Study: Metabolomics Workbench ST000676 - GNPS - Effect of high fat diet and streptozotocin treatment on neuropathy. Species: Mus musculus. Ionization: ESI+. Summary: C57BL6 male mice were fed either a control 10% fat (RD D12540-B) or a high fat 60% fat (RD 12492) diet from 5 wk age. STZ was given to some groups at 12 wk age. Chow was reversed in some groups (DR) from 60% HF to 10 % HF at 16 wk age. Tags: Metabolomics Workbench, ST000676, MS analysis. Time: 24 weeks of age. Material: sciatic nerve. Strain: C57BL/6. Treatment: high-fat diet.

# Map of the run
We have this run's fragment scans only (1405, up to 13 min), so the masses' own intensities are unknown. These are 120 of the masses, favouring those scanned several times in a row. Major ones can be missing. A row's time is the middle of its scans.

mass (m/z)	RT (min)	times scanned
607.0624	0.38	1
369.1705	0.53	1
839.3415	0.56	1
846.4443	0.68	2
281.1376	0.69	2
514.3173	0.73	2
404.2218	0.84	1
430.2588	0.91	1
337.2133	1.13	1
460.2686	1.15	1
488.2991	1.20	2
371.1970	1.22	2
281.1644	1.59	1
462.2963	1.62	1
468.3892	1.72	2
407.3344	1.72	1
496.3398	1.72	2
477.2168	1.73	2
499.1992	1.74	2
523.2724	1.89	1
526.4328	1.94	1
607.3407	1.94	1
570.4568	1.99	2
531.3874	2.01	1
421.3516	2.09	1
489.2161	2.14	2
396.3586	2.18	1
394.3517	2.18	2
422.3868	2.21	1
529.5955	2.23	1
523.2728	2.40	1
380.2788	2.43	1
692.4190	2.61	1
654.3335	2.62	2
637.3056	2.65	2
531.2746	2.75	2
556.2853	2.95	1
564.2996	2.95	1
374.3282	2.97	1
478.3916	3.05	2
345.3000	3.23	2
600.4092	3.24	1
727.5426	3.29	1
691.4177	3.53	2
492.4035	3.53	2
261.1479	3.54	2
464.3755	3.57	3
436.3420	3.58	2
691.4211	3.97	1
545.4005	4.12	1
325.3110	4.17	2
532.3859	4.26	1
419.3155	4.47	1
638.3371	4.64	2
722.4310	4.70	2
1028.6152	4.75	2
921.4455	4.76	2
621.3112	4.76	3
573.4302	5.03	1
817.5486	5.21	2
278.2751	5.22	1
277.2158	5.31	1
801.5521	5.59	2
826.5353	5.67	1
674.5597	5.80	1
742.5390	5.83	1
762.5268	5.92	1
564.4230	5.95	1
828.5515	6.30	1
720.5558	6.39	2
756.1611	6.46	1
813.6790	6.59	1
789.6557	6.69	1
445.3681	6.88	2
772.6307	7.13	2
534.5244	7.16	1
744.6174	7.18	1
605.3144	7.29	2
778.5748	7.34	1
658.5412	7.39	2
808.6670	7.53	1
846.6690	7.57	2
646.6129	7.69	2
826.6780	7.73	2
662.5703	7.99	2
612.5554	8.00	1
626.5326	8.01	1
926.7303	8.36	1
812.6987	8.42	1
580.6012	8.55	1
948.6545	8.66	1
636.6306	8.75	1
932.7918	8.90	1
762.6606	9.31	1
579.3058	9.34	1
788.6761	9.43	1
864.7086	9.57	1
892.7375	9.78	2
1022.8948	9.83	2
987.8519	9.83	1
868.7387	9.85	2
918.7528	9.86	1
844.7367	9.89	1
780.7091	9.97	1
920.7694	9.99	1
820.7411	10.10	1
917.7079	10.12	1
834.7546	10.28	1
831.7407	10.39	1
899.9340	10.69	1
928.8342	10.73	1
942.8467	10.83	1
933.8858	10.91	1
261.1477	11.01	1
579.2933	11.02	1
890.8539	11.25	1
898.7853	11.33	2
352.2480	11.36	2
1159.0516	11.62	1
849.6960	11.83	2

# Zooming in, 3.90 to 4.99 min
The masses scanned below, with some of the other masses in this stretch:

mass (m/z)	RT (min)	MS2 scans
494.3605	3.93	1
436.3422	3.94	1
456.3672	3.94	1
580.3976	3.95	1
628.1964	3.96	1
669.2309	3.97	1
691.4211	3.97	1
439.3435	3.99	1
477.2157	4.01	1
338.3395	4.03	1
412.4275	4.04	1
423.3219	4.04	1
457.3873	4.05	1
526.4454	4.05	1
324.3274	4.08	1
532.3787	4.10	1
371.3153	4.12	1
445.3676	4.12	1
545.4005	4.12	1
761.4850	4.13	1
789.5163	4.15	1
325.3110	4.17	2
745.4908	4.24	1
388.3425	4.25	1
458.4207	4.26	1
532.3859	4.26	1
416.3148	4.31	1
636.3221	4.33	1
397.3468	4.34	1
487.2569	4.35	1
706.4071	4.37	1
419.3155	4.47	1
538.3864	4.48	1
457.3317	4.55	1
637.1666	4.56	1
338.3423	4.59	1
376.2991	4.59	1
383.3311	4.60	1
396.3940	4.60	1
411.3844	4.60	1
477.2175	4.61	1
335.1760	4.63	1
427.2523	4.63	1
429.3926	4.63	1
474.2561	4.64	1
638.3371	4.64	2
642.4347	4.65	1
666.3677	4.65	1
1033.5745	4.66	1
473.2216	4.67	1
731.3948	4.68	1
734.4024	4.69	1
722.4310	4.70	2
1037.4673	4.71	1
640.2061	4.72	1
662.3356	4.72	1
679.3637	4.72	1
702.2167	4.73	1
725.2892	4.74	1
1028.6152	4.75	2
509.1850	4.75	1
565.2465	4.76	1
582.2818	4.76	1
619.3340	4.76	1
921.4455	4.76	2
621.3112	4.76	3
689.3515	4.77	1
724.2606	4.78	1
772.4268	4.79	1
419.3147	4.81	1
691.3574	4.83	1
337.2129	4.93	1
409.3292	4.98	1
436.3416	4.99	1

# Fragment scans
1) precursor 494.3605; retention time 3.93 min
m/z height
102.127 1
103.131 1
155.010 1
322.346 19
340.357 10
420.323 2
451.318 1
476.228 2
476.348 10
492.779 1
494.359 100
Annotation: [M+H]+ of LPE O-20:1, C25H52NO6P. Confidence 0.90.
Fragment ions:
  m/z 494.359 C25H53NO6P+ (precursor)
  m/z 476.348 C25H51NO5P+ (loss of H2O)
  m/z 451.318 C23H48O6P+ (loss of C2H5N)
  m/z 420.323 C22H47NO4P+ (loss of C3H6O2)
  m/z 340.357 C22H46NO+
  m/z 322.346 C22H44N+
  m/z 102.127 C6H16N+

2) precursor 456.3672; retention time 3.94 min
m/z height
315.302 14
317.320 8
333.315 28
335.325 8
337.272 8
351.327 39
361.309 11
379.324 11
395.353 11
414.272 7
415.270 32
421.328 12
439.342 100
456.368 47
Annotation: Likely formula C26H46O5 ([M+NH4]+, ion C26H50NO5+). A better scan would help confirm this. Confidence 0.82.
Candidates for C26H46O5 [M+NH4]+, with the chance of each:
  CCCCCCCCCCCCCCCCCC=C1CC(CO)(COC(C)=O)OC1=O (0.37)
  not listed (0.63)
Fragment ions:
  m/z 456.368 C26H50NO5+ (precursor)
  m/z 439.342 C26H47O5+ (loss of NH3)
  m/z 421.328 C26H45O4+ (loss of H2O + NH3)
  m/z 361.309 C24H41O2+
  m/z 337.272 C21H37O3+
  m/z 333.315 C23H41O+
  m/z 317.320 C23H41+

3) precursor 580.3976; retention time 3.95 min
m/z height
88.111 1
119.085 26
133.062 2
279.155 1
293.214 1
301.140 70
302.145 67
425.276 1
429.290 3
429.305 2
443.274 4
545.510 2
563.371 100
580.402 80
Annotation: Losses from the precursor: NH3 to 563.371. Low-mass fragments fit 119.085 C9H11+. No confident formula. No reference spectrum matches.

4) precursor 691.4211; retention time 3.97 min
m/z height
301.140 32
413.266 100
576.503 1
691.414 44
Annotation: Tentative composition C40H60NaO8+. A better scan would help confirm this. Confidence 0.53.
Fragment ions:
  m/z 691.414 C40H60NaO8+ (precursor)
  m/z 301.140 C16H22NaO4+

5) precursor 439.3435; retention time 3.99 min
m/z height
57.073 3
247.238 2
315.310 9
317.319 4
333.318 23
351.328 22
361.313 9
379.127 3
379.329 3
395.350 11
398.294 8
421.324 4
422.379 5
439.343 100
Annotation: No confident formula. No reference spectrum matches.

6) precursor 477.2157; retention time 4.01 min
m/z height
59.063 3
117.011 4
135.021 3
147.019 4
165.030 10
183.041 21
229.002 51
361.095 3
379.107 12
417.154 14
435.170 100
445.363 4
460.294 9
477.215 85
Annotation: Tentative composition C22H39O7P2+. Confidence 0.74.
Fragment ions:
  m/z 477.215 C22H39O7P2+ (precursor)
  m/z 435.170 C19H33O7P2+ (loss of C3H6)
  m/z 379.107 C15H25O7P2+ (loss of C7H14)
  m/z 229.002 C5H11O6P2+
  m/z 165.030 C5H10O4P+

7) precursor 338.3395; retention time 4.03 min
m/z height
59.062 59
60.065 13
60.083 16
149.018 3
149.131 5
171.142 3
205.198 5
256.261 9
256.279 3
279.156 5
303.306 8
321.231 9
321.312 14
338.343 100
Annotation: Losses from the precursor: NH3 to 321.312. No confident formula. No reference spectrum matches.

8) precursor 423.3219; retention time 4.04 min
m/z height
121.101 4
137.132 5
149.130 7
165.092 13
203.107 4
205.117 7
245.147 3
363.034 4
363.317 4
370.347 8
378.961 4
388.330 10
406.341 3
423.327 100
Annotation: Low-mass fragments fit 137.132 C10H17+, 121.101 C9H13+. No confident formula. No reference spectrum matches.

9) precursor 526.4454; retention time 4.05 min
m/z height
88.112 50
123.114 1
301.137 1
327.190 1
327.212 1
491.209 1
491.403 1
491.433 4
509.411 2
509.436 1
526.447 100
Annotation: Low-mass fragments fit 88.112 C5H14N+. Ranked ion formulas (unconfirmed): C31H60NO5+ 0.46. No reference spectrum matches.

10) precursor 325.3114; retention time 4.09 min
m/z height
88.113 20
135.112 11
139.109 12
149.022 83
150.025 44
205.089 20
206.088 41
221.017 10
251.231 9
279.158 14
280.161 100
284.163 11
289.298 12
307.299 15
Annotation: Losses from the precursor: H2O to 307.299. Low-mass fragments fit 88.113 C5H14N+. No confident formula. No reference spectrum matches.

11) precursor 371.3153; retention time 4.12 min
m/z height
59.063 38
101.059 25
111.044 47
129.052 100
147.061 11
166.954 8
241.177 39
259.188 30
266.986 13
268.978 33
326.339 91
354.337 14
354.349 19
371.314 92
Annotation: Ion formula C22H43O4+; adduct and structure open. A better scan would help confirm this. Much of the strong signal is not assigned to this ion.

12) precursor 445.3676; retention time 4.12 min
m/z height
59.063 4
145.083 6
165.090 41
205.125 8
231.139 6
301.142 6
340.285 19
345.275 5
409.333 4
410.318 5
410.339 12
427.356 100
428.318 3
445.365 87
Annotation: Losses from the precursor: H2O to 427.356. Ranked ion formulas (unconfirmed): C29H49O3+ 0.91. Under C29H49O3+: assigned product ions: 427.356 C29H47O2+, 165.090 C10H13O2+. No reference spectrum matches.

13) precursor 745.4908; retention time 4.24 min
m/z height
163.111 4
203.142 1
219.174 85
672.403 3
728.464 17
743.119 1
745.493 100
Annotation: Losses from the precursor: NH3 to 728.464. Ranked ion formulas (unconfirmed): C49H65N2O4+ 0.22. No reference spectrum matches.

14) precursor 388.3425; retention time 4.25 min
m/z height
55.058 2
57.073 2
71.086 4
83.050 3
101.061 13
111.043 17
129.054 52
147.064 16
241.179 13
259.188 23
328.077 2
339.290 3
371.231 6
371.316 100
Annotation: Likely Di(2-ethylhexyl) adipate, CCCCC(CC)COC(=O)CCCCC(=O)OCC(CC)CCCC (C22H42O4, [M+NH4]+). Confidence 0.85. Class: Fatty Acyls.
Candidates for C22H42O4 [M+NH4]+, with the chance of each:
  Di(2-ethylhexyl) adipate, CCCCC(CC)COC(=O)CCCCC(=O)OCC(CC)CCCC (0.85)
  Dioctyl adipate, CCCCCCCCOC(=O)CCCCC(=O)OCCCCCCCC (0.07)
  not listed (0.08)
Fragment ions:
  m/z 371.316 C22H43O4+ (loss of NH3)
  m/z 147.064 C6H11O4+
  m/z 129.054 C6H9O3+
  m/z 111.043 C6H7O2+

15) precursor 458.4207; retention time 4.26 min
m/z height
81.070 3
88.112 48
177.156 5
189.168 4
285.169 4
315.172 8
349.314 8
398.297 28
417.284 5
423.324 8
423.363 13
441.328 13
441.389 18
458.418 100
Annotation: Low-mass fragments fit 88.112 C5H14N+, 81.070 C6H9+. No confident formula. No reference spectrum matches.

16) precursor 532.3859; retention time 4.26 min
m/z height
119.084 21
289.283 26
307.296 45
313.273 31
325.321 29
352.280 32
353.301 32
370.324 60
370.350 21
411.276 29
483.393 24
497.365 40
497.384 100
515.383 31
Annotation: Low-mass fragments fit 119.084 C9H11+. No confident formula. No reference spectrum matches.

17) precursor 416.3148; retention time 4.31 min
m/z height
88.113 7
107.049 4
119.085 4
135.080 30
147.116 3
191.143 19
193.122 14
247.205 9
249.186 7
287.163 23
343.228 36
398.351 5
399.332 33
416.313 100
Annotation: Low-mass fragments fit 147.116 C11H15+, 135.080 C9H11O+, 119.085 C9H11+. No confident formula. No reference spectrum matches.

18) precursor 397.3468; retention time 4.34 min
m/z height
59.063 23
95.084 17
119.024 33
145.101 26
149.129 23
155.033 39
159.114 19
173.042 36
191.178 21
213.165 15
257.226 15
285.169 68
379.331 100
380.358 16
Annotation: Low-mass fragments fit 145.101 C11H13+. No confident formula. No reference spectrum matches.

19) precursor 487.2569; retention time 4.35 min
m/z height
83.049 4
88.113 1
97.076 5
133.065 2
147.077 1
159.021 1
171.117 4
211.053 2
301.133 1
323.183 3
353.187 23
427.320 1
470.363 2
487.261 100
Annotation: Low-mass fragments fit 171.117 C13H15+, 97.076 C5H9N2+, 88.113 C5H14N+, 83.049 C5H7O+. No confident formula. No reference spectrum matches.

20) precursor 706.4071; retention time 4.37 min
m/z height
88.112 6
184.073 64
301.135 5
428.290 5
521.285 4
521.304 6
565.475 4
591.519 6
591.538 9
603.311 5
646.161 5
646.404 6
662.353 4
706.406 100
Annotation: A weak lead: PS O-32:8, C38H60NO9P, [M+H]+. Confidence 0.59.
Fragment ions:
  m/z 706.406 C38H61NO9P+ (precursor)
  m/z 521.304 C29H46O6P+
  m/z 521.285 C25H46O9P+
  m/z 428.290 C23H43NO4P+
  m/z 184.073 C5H15NO4P+
  m/z 88.112 C5H14N+

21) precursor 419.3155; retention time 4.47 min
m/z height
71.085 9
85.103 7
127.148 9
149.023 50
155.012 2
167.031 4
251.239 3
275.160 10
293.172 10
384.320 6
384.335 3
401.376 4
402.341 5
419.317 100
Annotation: Likely formula C26H42O4 ([M+H]+, ion C26H43O4+). Confidence 0.80. Class: Benzene and substituted derivatives. A better scan would help confirm this.
Candidates for C26H42O4 [M+H]+, with the chance of each:
  Diisononyl phthalate, CC(C)CCCCCCOC(=O)c1ccccc1C(=O)OCCCCCCC(C)C (0.12)
  bis(4,5,5-trimethylhexyl) benzene-1,2-dicarboxylate, CC(CCCOC(=O)c1ccccc1C(=O)OCCCC(C)C(C)(C)C)C(C)(C)C (0.08)
  bis(4,5-dimethylheptyl) benzene-1,2-dicarboxylate, CCC(C)C(C)CCCOC(=O)c1ccccc1C(=O)OCCCC(C)C(C)CC (0.06)
  bis(2,6-dimethylheptyl) benzene-1,2-dicarboxylate, CC(C)CCCC(C)COC(=O)c1ccccc1C(=O)OCC(C)CCCC(C)C (0.06)
  bis(4,6-dimethylheptyl) benzene-1,2-dicarboxylate, CC(C)CC(C)CCCOC(=O)c1ccccc1C(=O)OCCCC(C)CC(C)C (0.06)
  not listed (0.62)
Fragment ions:
  m/z 419.317 C26H43O4+ (precursor)
  m/z 293.172 C17H25O4+
  m/z 149.023 C8H5O3+
  m/z 127.148 C9H19+
  m/z 71.085 C5H11+

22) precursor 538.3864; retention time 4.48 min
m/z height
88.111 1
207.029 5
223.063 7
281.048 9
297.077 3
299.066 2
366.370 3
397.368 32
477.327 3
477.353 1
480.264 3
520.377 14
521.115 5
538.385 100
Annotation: Fragments are those of a lysophosphatidylethanolamine. Mass fits LPE 22:0, C27H56NO7P, as [M+H]+. The spectrum gives chain length, not branching or attachment site.
Fragment ions:
  m/z 538.385 C27H57NO7P+ (precursor)
  m/z 520.377 C27H55NO6P+ (loss of H2O)
  m/z 397.368 C25H49O3+
  m/z 366.370 C24H48NO+

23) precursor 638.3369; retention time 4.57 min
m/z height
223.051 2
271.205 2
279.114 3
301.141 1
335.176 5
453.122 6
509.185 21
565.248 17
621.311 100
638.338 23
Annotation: Tentative composition C33H54NO7P2+. Confidence 0.59.
Candidates for C33H50O7P2 [M+NH4]+, with the chance of each:
  CC(C)(C)c1ccc(OP2OCC3(CO2)COP(=O)(Oc2ccc(C(C)(C)C)cc2C(C)(C)C)OC3)c(C(C)(C)C)c1 (0.39)
  not listed (0.61)
Fragment ions:
  m/z 638.338 C33H54NO7P2+ (precursor)
  m/z 621.311 C33H51O7P2+ (loss of NH3)
  m/z 565.248 C29H43O7P2+ (loss of C4H11N)
  m/z 509.185 C25H35O7P2+
  m/z 453.122 C21H27O7P2+
  m/z 335.176 C19H28O3P+

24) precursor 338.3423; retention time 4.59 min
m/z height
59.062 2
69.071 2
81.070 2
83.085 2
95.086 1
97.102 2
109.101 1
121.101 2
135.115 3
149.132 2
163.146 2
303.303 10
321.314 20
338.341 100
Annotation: Ion formula C22H44NO+; adduct and structure open. Confidence 1.00.
Fragment ions:
  m/z 338.341 C22H44NO+ (precursor)
  m/z 321.314 C22H41O+ (loss of NH3)
  m/z 303.303 C22H39+ (loss of H2O + NH3)
  m/z 149.132 C11H17+
  m/z 121.101 C9H13+
  m/z 109.101 C8H13+
  m/z 95.086 C7H11+
  m/z 83.085 C6H11+
  m/z 81.070 C6H9+

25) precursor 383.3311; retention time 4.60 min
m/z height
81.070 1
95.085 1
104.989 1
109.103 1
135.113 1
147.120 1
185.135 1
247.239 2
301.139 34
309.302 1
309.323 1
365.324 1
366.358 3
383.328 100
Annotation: Tentative composition C27H43O+. This spectrum alone may not be enough to confirm it.

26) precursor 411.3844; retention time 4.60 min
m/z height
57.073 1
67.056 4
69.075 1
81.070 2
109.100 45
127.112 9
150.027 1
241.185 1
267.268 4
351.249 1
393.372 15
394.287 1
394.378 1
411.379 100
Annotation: Losses from the precursor: H2O to 393.372. Ranked ion formulas (unconfirmed): C26H51O3+ 0.95. Top candidate: [M+H]+ of C26H50O3. Under C26H51O3+: peaks explained: 393.372 C26H49O2+, 267.268 C18H35O+, 127.112 C8H15O+, 109.100 C8H13+, 81.070 C6H9+. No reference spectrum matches.

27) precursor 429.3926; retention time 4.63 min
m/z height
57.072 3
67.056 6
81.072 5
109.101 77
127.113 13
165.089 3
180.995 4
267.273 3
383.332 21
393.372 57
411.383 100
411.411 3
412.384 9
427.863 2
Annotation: Tentative composition C26H53O4+. This ion alone may not settle the call. Confidence 0.72.
Fragment ions:
  m/z 411.383 C26H51O3+ (loss of H2O)
  m/z 393.372 C26H49O2+ (loss of 2 H2O)
  m/z 109.101 C8H13+

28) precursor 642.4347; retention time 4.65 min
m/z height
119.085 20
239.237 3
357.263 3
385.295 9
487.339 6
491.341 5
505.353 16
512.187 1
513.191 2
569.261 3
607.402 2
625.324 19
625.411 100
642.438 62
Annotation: Ranked ion formulas (unconfirmed): C38H60NO7+ 0.82. Under C38H60NO7+: assigned ions: 625.411 C38H57O7+, 487.339 C30H47O5+, 385.295 C22H41O5+, 119.085 C9H11+. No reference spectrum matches.

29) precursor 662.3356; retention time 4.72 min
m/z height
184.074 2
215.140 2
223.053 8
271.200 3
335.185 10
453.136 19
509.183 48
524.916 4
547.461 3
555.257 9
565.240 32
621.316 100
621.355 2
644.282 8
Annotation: Ion formula C35H54NO7P2+; adduct and structure open. This ion alone may not settle the call.

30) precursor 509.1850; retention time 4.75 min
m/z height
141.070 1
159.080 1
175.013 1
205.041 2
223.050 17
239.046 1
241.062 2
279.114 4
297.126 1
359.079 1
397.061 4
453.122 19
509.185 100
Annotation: Likely metal adduct ion. Confidence 0.66.

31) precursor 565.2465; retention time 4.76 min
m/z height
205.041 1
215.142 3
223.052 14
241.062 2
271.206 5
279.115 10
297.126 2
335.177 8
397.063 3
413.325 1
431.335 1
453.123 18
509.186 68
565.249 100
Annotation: Tentative composition C29H43O7P2+. Confidence 0.58.
Fragment ions:
  m/z 565.249 C29H43O7P2+ (precursor)
  m/z 509.186 C25H35O7P2+ (loss of C4H8)
  m/z 453.123 C21H27O7P2+
  m/z 271.206 C19H27O+
  m/z 223.052 C11H12O3P+

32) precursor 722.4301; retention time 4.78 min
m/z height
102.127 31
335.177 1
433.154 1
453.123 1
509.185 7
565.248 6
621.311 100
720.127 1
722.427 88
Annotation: Low-mass fragments fit 102.127 C6H16N+. Ranked ion formulas (unconfirmed): C35H64NO14+ 0.32. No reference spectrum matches.

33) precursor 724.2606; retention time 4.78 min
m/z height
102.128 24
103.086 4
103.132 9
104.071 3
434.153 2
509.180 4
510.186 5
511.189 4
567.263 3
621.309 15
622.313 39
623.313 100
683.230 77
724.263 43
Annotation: Low-mass fragments fit 102.128 C6H16N+. No confident formula. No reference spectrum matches.

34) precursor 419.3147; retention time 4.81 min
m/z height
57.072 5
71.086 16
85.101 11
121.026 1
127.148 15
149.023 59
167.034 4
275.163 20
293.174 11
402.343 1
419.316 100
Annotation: [M+H]+ of C26H42O4; probably Diisononyl phthalate, CC(C)CCCCCCOC(=O)c1ccccc1C(=O)OCCCCCCC(C)C or a near isomer. Confidence 0.76. Class: Benzene and substituted derivatives.
Fragment ions:
  m/z 419.316 C26H43O4+ (precursor)
  m/z 293.174 C17H25O4+
  m/z 275.163 C17H23O3+
  m/z 167.034 C8H7O4+
  m/z 149.023 C8H5O3+
  m/z 127.148 C9H19+
  m/z 85.101 C6H13+

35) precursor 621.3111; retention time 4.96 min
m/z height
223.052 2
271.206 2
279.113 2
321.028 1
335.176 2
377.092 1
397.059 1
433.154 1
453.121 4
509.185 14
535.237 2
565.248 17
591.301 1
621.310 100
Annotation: Likely formula C33H50O7P2 ([M+H]+, ion C33H51O7P2+). Confidence 0.90. Class: Benzene and substituted derivatives.
Fragment ions:
  m/z 621.310 C33H51O7P2+ (precursor)
  m/z 591.301 C32H49O6P2+ (loss of CH2O)
  m/z 565.248 C29H43O7P2+ (loss of C4H8)
  m/z 535.237 C28H41O6P2+ (loss of C5H10O)
  m/z 509.185 C25H35O7P2+
  m/z 453.121 C21H27O7P2+
  m/z 433.154 C19H31O7P2+
  m/z 397.059 C17H19O7P2+
  m/z 377.092 C15H23O7P2+
  m/z 335.176 C19H28O3P+
  m/z 271.206 C19H27O+
  m/z 223.052 C11H12O3P+

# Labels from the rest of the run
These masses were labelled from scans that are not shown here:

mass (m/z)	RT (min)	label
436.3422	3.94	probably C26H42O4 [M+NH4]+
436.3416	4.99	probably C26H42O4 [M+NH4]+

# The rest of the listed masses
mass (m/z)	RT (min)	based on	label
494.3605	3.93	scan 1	LPE O-20:1, C25H52NO6P [M+H]+
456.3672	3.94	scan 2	probably C26H46O5 [M+NH4]+
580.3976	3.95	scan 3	no label
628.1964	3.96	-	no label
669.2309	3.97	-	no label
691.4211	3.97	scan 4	tentatively C40H60NaO8+
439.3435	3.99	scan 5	no label
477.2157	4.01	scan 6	tentatively C22H39O7P2+
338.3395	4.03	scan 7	no label
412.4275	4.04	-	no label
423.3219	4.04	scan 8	no label
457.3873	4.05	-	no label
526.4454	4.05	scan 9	no label
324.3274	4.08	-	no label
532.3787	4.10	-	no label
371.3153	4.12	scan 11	probably C22H43O4+ (the spectrum may be mixed)
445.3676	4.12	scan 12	no label
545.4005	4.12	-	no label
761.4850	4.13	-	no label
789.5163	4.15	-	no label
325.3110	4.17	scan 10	no label
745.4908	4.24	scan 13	no label
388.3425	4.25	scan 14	likely Di(2-ethylhexyl) adipate, C22H42O4 [M+NH4]+, usually a lab contaminant
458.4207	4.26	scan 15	no label
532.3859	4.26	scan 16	no label
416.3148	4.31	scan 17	no label
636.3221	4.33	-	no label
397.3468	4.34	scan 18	no label
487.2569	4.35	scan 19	no label
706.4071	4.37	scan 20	tentatively PS O-32:8, C38H60NO9P [M+H]+
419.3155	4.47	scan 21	probably C26H42O4 [M+H]+
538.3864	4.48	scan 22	LPE 22:0, C27H56NO7P [M+H]+
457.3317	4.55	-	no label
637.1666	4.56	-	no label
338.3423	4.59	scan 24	C22H44NO+
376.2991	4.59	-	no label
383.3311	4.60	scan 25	tentatively C27H43O+
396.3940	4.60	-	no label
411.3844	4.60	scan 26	no label
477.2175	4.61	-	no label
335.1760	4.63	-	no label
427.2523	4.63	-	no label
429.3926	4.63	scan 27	tentatively C26H53O4+
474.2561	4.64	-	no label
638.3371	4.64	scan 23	tentatively C33H54NO7P2+
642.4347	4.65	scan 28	no label
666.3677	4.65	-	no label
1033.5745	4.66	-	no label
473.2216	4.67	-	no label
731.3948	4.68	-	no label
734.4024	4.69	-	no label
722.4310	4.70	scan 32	no label
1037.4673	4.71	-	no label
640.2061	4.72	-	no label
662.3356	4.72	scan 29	probably C35H54NO7P2+
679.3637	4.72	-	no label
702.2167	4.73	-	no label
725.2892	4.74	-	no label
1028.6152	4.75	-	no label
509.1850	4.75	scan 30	probably a metal adduct ion
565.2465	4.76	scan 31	tentatively C29H43O7P2+
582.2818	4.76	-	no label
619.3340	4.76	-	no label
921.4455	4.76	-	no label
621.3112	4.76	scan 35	probably C33H50O7P2 [M+H]+
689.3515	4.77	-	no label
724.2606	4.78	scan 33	no label
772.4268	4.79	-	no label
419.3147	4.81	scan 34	likely Diisononyl phthalate or an isomer, C26H42O4 [M+H]+, usually a lab contaminant
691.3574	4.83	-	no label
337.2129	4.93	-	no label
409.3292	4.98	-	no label